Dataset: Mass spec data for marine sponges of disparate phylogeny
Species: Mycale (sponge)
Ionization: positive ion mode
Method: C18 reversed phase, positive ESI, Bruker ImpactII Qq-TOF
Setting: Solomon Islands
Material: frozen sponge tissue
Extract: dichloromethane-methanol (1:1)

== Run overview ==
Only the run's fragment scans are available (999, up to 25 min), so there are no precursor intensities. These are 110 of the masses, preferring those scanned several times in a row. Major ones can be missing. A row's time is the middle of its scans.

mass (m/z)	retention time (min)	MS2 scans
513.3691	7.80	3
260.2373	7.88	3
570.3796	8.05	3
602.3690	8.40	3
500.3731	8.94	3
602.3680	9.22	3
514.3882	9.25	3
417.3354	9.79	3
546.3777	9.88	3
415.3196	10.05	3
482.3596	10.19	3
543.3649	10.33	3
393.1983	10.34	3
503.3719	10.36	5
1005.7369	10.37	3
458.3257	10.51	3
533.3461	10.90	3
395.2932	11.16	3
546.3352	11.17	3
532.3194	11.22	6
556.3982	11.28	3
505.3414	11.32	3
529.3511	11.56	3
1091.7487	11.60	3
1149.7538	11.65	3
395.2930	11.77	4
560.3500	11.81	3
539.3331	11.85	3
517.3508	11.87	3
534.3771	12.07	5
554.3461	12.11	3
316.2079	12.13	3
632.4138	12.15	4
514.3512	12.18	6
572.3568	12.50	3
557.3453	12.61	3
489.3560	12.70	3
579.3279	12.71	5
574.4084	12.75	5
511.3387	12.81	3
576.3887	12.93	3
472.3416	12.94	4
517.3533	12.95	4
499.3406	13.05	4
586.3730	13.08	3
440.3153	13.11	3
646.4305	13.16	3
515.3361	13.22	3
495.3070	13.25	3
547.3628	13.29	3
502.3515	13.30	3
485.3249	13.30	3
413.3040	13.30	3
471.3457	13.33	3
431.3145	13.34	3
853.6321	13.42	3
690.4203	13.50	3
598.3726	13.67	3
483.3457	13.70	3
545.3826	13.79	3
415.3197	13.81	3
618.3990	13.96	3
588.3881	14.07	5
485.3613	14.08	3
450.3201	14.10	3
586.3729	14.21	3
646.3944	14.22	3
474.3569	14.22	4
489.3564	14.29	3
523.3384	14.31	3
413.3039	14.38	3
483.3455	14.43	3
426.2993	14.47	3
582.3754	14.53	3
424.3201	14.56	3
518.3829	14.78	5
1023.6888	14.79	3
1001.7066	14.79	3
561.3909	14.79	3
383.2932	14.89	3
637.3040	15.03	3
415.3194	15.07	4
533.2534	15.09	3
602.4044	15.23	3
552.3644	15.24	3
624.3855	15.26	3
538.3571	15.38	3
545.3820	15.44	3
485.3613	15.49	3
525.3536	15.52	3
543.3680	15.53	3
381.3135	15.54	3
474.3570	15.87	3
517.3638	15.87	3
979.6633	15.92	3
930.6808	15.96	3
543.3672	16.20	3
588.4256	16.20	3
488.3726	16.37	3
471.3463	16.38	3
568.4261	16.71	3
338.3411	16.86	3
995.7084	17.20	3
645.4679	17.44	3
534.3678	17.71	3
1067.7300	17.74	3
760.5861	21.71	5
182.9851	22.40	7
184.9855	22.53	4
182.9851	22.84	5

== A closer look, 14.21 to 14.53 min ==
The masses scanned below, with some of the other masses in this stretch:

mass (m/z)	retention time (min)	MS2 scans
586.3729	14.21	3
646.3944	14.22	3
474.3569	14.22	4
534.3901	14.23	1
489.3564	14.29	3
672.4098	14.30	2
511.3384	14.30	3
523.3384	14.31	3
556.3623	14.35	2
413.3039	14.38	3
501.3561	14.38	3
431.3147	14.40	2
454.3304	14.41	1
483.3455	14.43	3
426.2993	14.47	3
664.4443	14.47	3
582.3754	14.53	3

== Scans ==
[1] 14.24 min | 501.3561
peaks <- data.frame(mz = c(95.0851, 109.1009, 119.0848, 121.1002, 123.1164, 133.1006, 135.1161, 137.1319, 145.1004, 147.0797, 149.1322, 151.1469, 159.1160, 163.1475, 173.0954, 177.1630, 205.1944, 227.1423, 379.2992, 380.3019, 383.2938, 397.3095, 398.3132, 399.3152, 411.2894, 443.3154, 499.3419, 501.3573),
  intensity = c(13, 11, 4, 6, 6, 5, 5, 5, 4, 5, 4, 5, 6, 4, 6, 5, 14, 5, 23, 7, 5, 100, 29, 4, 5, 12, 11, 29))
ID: [M+H]+ of C31H48O5; a weak lead is CCC1(C)CCCC2(C)C1CCC1(C)C2CC(OC(=O)CC(C)O)C2(C)C3=C(CCC12)C(C)OC3=O or something close to it.
Candidates for C31H48O5 [M+H]+, with the chance of each:
- CCC1(C)CCCC2(C)C1CCC1(C)C2CC(OC(=O)CC(C)O)C2(C)C3=C(CCC12)C(C)OC3=O (0.28)
- none of these (0.72)
Peaks:
- 95.0851: C7H11+
- 109.1009: C8H13+
- 119.0848: C9H11+
- 133.1006: C10H13+
- 145.1004: C11H13+
- 147.0797: C10H11O+
- 149.1322: C11H17+
- 159.1160: C12H15+
- 163.1475: C12H19+
- 173.0954: C12H13O+
- 177.1630: C13H21+
- 227.1423: C16H19O+
- 379.2992: C27H39O+
- 383.2938: C26H39O2+
- 397.3095: C27H41O2+
- 411.2894: C27H39O3+ (C4H10O2 lost)
- 443.3154: C28H43O4+ (C3H6O lost)
- 501.3573: C31H49O5+ precursor

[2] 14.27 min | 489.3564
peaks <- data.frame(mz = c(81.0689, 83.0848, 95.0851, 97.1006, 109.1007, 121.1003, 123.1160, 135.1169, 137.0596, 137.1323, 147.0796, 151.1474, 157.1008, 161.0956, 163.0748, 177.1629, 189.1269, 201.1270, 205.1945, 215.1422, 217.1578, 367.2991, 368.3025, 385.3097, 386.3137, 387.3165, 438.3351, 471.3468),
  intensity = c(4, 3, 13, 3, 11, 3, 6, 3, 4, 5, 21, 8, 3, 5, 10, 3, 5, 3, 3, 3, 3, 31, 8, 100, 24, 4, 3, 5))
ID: Composition C30H49O5+; not identified further.
Peaks:
- 95.0851: C7H11+
- 109.1007: C8H13+
- 147.0796: C10H11O+
- 161.0956: C11H13O+
- 163.0748: C10H11O2+
- 189.1269: C13H17O+
- 367.2991: C26H39O+
- 385.3097: C26H41O2+
- 471.3468: C30H47O4+ (H2O lost)

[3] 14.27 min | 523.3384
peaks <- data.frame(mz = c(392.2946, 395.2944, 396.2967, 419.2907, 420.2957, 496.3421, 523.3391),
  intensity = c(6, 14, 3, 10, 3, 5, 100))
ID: [M+Na]+ of C31H48O5; a weak lead is CCC1(C)CCCC2(C)C1CCC1(C)C2CC(OC(=O)CC(C)O)C2(C)C3=C(CCC12)C(C)OC3=O or something close to it. This ion alone may not settle the call.
Peaks:
- 395.2944: C27H39O2+
- 523.3391: C31H48NaO5+ precursor

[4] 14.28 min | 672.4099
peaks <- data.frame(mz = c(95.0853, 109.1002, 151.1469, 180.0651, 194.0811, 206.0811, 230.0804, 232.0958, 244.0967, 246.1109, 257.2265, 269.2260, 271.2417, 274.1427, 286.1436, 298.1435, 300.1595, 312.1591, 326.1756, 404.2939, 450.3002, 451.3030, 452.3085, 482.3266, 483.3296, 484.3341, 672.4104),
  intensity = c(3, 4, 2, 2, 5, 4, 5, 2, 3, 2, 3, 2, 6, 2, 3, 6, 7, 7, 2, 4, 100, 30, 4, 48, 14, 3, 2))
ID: Candidate ion formulas, none certain: C38H58NO9+ 0.15.

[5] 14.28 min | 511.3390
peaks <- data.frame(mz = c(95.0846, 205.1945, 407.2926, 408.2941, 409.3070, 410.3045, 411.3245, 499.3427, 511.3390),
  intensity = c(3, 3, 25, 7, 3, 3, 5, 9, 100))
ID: Ion C30H48NaO5+, likely [M+Na]+ of C30H48O5; structure open.
Candidates for C30H48O5 [M+Na]+, with the chance of each:
- CCC1(C)CCCC2(C)C1CCC1(C)C3CC(O)C(C(C)=O)=CC3(C)C(OC(=O)CC(C)O)CC21 (0.14)
- CC(C)OC(=O)C(C)(C)C(O)C=CC(C)C1CCC2C(=CC=C3CC(O)CC(O)C3)CCCC21C (0.03)
- none of these (0.83)
Peaks:
- 95.0846: C7H11+
- 511.3390: C30H48NaO5+ precursor

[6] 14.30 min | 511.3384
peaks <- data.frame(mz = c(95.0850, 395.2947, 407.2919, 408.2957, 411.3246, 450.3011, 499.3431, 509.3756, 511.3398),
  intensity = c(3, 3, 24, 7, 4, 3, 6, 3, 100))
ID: Ion C30H48NaO5+, likely [M+Na]+ of C30H48O5; structure open.
Candidates for C30H48O5 [M+Na]+, with the chance of each:
- CCC1(C)CCCC2(C)C1CCC1(C)C3CC(O)C(C(C)=O)=CC3(C)C(OC(=O)CC(C)O)CC21 (0.14)
- CC(C)OC(=O)C(C)(C)C(O)C=CC(C)C1CCC2C(=CC=C3CC(O)CC(O)C3)CCCC21C (0.03)
- none of these (0.83)
Peaks:
- 95.0850: C7H11+
- 395.2947: C27H39O2+
- 511.3398: C30H48NaO5+ precursor

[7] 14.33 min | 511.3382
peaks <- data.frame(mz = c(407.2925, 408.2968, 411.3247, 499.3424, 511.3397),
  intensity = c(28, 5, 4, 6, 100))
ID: Ion C30H48NaO5+, likely [M+Na]+ of C30H48O5; structure open.
Candidates for C30H48O5 [M+Na]+, with the chance of each:
- CCC1(C)CCCC2(C)C1CCC1(C)C3CC(O)C(C(C)=O)=CC3(C)C(OC(=O)CC(C)O)CC21 (0.14)
- CC(C)OC(=O)C(C)(C)C(O)C=CC(C)C1CCC2C(=CC=C3CC(O)CC(O)C3)CCCC21C (0.03)
- none of these (0.83)

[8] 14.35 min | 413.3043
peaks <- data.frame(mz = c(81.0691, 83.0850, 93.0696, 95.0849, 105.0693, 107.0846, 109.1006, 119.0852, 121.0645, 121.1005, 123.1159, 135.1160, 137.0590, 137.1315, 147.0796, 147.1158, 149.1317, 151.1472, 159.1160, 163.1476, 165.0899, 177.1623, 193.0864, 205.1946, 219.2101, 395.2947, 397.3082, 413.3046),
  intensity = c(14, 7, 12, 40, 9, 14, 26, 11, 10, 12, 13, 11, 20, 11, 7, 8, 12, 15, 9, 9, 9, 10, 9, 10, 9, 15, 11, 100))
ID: Composition C27H41O3+; not identified further.
Peaks:
- 81.0691: C6H9+
- 83.0850: C6H11+
- 93.0696: C7H9+
- 95.0849: C7H11+
- 105.0693: C8H9+
- 107.0846: C8H11+
- 109.1006: C8H13+
- 119.0852: C9H11+
- 121.0645: C8H9O+
- 137.0590: C8H9O2+
- 147.0796: C10H11O+
- 147.1158: C11H15+
- 149.1317: C11H17+
- 159.1160: C12H15+
- 163.1476: C12H19+
- 165.0899: C10H13O2+
- 177.1623: C13H21+
- 193.0864: C11H13O3+
- 219.2101: C16H27+
- 395.2947: C27H39O2+ (H2O lost)
- 413.3046: C27H41O3+ precursor

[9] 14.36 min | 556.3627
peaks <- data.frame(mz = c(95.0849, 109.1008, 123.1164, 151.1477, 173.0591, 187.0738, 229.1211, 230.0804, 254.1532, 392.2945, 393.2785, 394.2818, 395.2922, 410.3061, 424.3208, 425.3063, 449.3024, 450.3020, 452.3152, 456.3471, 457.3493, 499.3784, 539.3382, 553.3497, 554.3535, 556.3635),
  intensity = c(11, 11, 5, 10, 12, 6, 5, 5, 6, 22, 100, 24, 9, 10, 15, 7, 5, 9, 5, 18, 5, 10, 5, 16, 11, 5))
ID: Losses from the precursor: C5H8O4 to 424.3208, C6H10O4 to 410.3061. By mass alone: 109.1008 C8H13+, 95.0849 C7H11+.

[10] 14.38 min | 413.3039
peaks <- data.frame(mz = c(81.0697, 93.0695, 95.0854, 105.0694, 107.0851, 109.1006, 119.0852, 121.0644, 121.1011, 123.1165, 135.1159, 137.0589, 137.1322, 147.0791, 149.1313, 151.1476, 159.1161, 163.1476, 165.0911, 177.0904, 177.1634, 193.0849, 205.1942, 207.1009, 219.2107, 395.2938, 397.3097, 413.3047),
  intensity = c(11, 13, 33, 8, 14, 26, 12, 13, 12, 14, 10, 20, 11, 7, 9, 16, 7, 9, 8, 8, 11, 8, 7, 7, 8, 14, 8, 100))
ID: Composition C27H41O3+; not identified further.
Peaks:
- 81.0697: C6H9+
- 93.0695: C7H9+
- 95.0854: C7H11+
- 105.0694: C8H9+
- 107.0851: C8H11+
- 109.1006: C8H13+
- 119.0852: C9H11+
- 121.0644: C8H9O+
- 137.0589: C8H9O2+
- 147.0791: C10H11O+
- 149.1313: C11H17+
- 159.1161: C12H15+
- 163.1476: C12H19+
- 165.0911: C10H13O2+
- 177.0904: C11H13O2+
- 177.1634: C13H21+
- 193.0849: C11H13O3+
- 207.1009: C12H15O3+
- 219.2107: C16H27+
- 395.2938: C27H39O2+ (H2O lost)
- 413.3047: C27H41O3+ precursor

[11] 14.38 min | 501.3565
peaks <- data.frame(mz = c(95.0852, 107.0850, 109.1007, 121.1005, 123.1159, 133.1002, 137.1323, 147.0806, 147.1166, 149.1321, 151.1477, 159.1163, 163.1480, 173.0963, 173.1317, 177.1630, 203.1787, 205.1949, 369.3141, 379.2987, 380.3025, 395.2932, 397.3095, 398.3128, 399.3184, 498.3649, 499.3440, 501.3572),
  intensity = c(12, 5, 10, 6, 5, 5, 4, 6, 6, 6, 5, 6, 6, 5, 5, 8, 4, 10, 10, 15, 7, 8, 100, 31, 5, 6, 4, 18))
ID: [M+H]+ of C31H48O5; a weak lead is CCC1(C)CCCC2(C)C1CCC1(C)C2CC(OC(=O)CC(C)O)C2(C)C3=C(CCC12)C(C)OC3=O or something close to it. Likely class: Prenol lipids.
Candidates for C31H48O5 [M+H]+, with the chance of each:
- CCC1(C)CCCC2(C)C1CCC1(C)C2CC(OC(=O)CC(C)O)C2(C)C3=C(CCC12)C(C)OC3=O (0.28)
- none of these (0.72)
Peaks:
- 95.0852: C7H11+
- 107.0850: C8H11+
- 109.1007: C8H13+
- 133.1002: C10H13+
- 147.0806: C10H11O+
- 147.1166: C11H15+
- 149.1321: C11H17+
- 159.1163: C12H15+
- 163.1480: C12H19+
- 173.0963: C12H13O+
- 173.1317: C13H17+
- 177.1630: C13H21+
- 203.1787: C15H23+
- 369.3141: C26H41O+
- 379.2987: C27H39O+
- 395.2932: C27H39O2+
- 397.3095: C27H41O2+
- 501.3572: C31H49O5+ precursor

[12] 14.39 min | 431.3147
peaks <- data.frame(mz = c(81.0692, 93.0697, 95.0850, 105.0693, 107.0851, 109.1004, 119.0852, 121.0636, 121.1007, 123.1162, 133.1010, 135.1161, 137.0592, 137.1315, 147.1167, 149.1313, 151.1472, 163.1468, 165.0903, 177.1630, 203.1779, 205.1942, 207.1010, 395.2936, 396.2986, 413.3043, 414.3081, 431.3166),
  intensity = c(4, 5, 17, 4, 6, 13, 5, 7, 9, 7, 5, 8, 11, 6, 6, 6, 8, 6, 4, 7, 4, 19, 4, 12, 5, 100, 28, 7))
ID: Ion C27H43O4+, likely [M+H]+ of C27H42O4; structure open.
Peaks:
- 81.0692: C6H9+
- 93.0697: C7H9+
- 95.0850: C7H11+
- 107.0851: C8H11+
- 109.1004: C8H13+
- 119.0852: C9H11+
- 121.0636: C8H9O+
- 133.1010: C10H13+
- 137.0592: C8H9O2+
- 147.1167: C11H15+
- 149.1313: C11H17+
- 163.1468: C12H19+
- 177.1630: C13H21+
- 207.1010: C12H15O3+
- 395.2936: C27H39O2+ (2 H2O lost)
- 413.3043: C27H41O3+ (H2O lost)
- 431.3166: C27H43O4+ precursor

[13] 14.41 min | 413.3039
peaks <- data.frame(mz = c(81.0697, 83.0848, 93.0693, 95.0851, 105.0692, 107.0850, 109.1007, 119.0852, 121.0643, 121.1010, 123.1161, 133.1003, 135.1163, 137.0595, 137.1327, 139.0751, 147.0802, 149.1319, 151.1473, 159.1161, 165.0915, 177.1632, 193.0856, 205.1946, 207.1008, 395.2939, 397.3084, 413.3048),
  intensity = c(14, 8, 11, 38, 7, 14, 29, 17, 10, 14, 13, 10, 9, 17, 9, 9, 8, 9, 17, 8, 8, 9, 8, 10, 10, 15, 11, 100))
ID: Comes out with scan 12, and the two masses fit one molecule, C27H42O4, as [M+H]+ there and [M+H-H2O]+ here. So this ion is probably C27H41O3+.
Peaks:
- 81.0697: C6H9+
- 83.0848: C6H11+
- 93.0693: C7H9+
- 95.0851: C7H11+
- 105.0692: C8H9+
- 107.0850: C8H11+
- 109.1007: C8H13+
- 119.0852: C9H11+
- 121.0643: C8H9O+
- 133.1003: C10H13+
- 137.0595: C8H9O2+
- 139.0751: C8H11O2+
- 147.0802: C10H11O+
- 149.1319: C11H17+
- 159.1161: C12H15+
- 165.0915: C10H13O2+
- 177.1632: C13H21+
- 193.0856: C11H13O3+
- 207.1008: C12H15O3+
- 395.2939: C27H39O2+ (H2O lost)
- 413.3048: C27H41O3+ precursor

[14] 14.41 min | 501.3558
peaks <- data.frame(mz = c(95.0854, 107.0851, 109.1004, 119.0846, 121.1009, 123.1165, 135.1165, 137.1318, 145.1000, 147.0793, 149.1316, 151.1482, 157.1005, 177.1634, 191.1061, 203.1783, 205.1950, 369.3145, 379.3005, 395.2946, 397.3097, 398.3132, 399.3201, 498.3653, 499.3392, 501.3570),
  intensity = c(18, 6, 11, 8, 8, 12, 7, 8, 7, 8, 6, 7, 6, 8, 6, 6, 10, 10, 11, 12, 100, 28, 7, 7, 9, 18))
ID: [M+H]+ of C31H48O5; a weak lead is CCC1(C)CCCC2(C)C1CCC1(C)C2CC(OC(=O)CC(C)O)C2(C)C3=C(CCC12)C(C)OC3=O or something close to it. Likely class: Prenol lipids.
Candidates for C31H48O5 [M+H]+, with the chance of each:
- CCC1(C)CCCC2(C)C1CCC1(C)C2CC(OC(=O)CC(C)O)C2(C)C3=C(CCC12)C(C)OC3=O (0.28)
- none of these (0.72)
Peaks:
- 95.0854: C7H11+
- 107.0851: C8H11+
- 109.1004: C8H13+
- 119.0846: C9H11+
- 145.1000: C11H13+
- 147.0793: C10H11O+
- 149.1316: C11H17+
- 157.1005: C12H13+
- 177.1634: C13H21+
- 191.1061: C12H15O2+
- 203.1783: C15H23+
- 369.3145: C26H41O+
- 379.3005: C27H39O+
- 395.2946: C27H39O2+
- 397.3097: C27H41O2+
- 501.3570: C31H49O5+ precursor

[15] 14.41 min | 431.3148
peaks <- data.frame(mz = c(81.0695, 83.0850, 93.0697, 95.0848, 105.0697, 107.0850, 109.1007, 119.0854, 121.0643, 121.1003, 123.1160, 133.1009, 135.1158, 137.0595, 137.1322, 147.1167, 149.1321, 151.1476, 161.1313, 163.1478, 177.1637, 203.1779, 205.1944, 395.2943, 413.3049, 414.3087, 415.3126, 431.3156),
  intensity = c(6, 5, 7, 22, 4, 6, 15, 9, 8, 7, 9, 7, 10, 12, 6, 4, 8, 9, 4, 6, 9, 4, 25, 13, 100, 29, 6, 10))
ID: Composition C27H43O4+; not identified further.
Peaks:
- 81.0695: C6H9+
- 83.0850: C6H11+
- 93.0697: C7H9+
- 95.0848: C7H11+
- 105.0697: C8H9+
- 107.0850: C8H11+
- 109.1007: C8H13+
- 119.0854: C9H11+
- 121.0643: C8H9O+
- 133.1009: C10H13+
- 137.0595: C8H9O2+
- 147.1167: C11H15+
- 149.1321: C11H17+
- 161.1313: C12H17+
- 163.1478: C12H19+
- 177.1637: C13H21+
- 203.1779: C15H23+
- 395.2943: C27H39O2+ (2 H2O lost)
- 413.3049: C27H41O3+ (H2O lost)
- 431.3156: C27H43O4+ precursor

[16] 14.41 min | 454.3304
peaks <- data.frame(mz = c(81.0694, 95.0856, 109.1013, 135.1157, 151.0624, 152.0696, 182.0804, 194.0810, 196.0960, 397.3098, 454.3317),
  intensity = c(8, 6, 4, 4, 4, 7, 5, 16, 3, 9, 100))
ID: Ion C29H44NO3+, likely [M+H]+ of C29H43NO3; structure open. Likely class: Prenol lipids.
Candidates for C29H43NO3 [M+H]+, with the chance of each:
- COC(=O)c1ccc(OC)c(N(CC=C(C)CCC=C(C)C)CC=C(C)CCC=C(C)C)c1 (0.32)
- COC(=O)c1ccc(OC)c(NCC=C(C)CCC=C(C)CCC=C(C)CCC=C(C)C)c1 (0.04)
- CC(C)=CCCC(C)=CCCC(C)=CCCC1(C)CCc2cc(OC(=O)CN)cc(C)c2O1 (in silico) (0.03)
- none of these (0.61)
Peaks:
- 81.0694: C6H9+
- 95.0856: C7H11+
- 109.1013: C8H13+
- 152.0696: C8H10NO2+
- 182.0804: C9H12NO3+
- 194.0810: C10H12NO3+
- 196.0960: C10H14NO3+
- 397.3098: C27H41O2+ (C2H3NO lost)
- 454.3317: C29H44NO3+ precursor

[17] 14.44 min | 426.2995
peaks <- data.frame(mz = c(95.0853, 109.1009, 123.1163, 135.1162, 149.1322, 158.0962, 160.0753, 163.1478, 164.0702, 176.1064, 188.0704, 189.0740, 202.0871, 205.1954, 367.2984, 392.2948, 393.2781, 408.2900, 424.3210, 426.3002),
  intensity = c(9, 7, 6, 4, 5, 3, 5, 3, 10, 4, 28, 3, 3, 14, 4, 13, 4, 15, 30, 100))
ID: Ion C27H40NO3+, likely [M+H]+ of C27H39NO3; structure open. This scan alone may not settle the call.
Candidates for C27H39NO3 [M+H]+, with the chance of each:
- Spongidepsin, C#CCCCC1CC(C)CCC(C)CC(C)C(=O)N(C)C(Cc2ccccc2)C(=O)O1 (0.39)
- none of these (0.61)
Peaks:
- 95.0853: C7H11+
- 109.1009: C8H13+
- 149.1322: C11H17+
- 158.0962: C11H12N+
- 160.0753: C10H10NO+
- 163.1478: C12H19+
- 164.0702: C9H10NO2+
- 176.1064: C11H14NO+
- 188.0704: C11H10NO2+
- 202.0871: C12H12NO2+
- 367.2984: C26H39O+ (CHNO2 lost)
- 408.2900: C27H38NO2+ (H2O lost)
- 426.3002: C27H40NO3+ precursor

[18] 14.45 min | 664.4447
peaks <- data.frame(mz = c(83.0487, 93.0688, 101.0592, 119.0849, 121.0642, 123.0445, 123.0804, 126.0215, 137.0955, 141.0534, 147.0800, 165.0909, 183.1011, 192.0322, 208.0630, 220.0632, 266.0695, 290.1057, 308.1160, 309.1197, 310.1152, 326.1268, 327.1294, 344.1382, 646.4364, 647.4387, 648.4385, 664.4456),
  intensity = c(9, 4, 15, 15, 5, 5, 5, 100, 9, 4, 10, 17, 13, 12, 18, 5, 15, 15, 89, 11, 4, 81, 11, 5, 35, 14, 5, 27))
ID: Losses from the precursor: H2O to 646.4364. By mass alone: 119.0849 C9H11+. Candidate ion formulas, none certain: C34H66NO9S+ 0.10.

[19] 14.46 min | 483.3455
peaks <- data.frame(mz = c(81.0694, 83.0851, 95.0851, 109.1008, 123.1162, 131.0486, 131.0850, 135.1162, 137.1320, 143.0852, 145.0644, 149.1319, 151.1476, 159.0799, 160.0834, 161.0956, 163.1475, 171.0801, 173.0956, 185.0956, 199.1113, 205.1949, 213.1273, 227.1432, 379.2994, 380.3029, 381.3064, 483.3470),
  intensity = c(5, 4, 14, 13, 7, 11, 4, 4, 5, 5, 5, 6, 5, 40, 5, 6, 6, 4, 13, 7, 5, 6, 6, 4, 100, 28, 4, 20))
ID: Composition C31H47O4+; not identified further.
Peaks:
- 81.0694: C6H9+
- 83.0851: C6H11+
- 95.0851: C7H11+
- 109.1008: C8H13+
- 131.0486: C9H7O+
- 131.0850: C10H11+
- 143.0852: C11H11+
- 145.0644: C10H9O+
- 149.1319: C11H17+
- 159.0799: C11H11O+
- 161.0956: C11H13O+
- 163.1475: C12H19+
- 171.0801: C12H11O+
- 173.0956: C12H13O+
- 185.0956: C13H13O+
- 199.1113: C14H15O+
- 213.1273: C15H17O+
- 379.2994: C27H39O+
- 483.3470: C31H47O4+ precursor

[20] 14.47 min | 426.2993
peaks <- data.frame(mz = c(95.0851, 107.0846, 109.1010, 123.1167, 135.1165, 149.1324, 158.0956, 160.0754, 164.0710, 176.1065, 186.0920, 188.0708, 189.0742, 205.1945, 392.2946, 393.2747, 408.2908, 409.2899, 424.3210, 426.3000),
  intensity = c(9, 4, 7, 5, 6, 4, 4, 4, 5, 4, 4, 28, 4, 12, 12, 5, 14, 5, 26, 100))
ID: Ion C27H40NO3+, likely [M+H]+ of C27H39NO3; structure open. This scan alone may not settle the call.
Candidates for C27H39NO3 [M+H]+, with the chance of each:
- Spongidepsin, C#CCCCC1CC(C)CCC(C)CC(C)C(=O)N(C)C(Cc2ccccc2)C(=O)O1 (0.36)
- none of these (0.64)
Peaks:
- 95.0851: C7H11+
- 107.0846: C8H11+
- 109.1010: C8H13+
- 149.1324: C11H17+
- 158.0956: C11H12N+
- 160.0754: C10H10NO+
- 164.0710: C9H10NO2+
- 176.1065: C11H14NO+
- 186.0920: C12H12NO+
- 188.0708: C11H10NO2+
- 408.2908: C27H38NO2+ (H2O lost)
- 426.3000: C27H40NO3+ precursor

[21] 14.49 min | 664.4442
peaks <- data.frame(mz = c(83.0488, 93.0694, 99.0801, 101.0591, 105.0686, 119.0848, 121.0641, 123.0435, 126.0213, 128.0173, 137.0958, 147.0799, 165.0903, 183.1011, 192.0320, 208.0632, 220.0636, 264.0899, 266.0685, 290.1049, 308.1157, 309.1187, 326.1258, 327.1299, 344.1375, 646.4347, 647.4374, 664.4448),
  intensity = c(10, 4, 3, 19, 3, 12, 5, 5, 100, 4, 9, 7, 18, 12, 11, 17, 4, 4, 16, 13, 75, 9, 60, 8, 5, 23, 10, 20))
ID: Losses from the precursor: H2O to 646.4347. By mass alone: 119.0848 C9H11+.

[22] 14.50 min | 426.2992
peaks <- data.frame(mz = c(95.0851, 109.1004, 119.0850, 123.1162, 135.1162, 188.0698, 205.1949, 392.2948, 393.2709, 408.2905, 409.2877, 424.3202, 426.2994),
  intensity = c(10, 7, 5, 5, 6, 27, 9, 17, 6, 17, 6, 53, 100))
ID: Composition C27H40NO3+; not identified further. This scan alone may not settle the call.

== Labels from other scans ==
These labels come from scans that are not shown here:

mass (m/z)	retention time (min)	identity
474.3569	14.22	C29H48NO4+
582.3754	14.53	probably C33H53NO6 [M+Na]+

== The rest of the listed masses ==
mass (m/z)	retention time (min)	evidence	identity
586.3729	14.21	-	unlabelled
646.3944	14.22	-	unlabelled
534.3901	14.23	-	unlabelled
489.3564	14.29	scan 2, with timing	probably [M+H]+ of the molecule that gives 511.3384 (C30H48O5)
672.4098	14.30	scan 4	unlabelled
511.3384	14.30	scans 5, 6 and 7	probably C30H48O5 [M+Na]+
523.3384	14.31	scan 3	tentatively CCC1(C)CCCC2(C)C1CCC1(C)C2CC(OC(=O)CC(C)O)C2(C)C3=C(CCC12)C(C)OC3=O or an isomer, C31H48O5 [M+Na]+
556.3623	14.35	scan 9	unlabelled
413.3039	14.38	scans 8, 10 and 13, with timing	probably [M+H-H2O]+ of the molecule that gives 431.3147 (C27H42O4)
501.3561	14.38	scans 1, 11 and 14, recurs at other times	tentatively CCC1(C)CCCC2(C)C1CCC1(C)C2CC(OC(=O)CC(C)O)C2(C)C3=C(CCC12)C(C)OC3=O or an isomer, C31H48O5 [M+H]+ (perhaps background, or a peak's tail)
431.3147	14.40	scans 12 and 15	probably C27H42O4 [M+H]+
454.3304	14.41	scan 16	probably C29H43NO3 [M+H]+
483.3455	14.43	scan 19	C31H47O4+
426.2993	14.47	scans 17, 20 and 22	probably C27H39NO3 [M+H]+
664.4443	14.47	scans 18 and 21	unlabelled

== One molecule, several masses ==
- At 14.30 min, 2 masses probably come from one molecule, C30H48O5: 511.3384 [M+Na]+ and 489.3564 [M+H]+.
- At 14.40 min, 2 masses probably come from one molecule, C27H42O4: 431.3147 [M+H]+ and 413.3039 [M+H-H2O]+.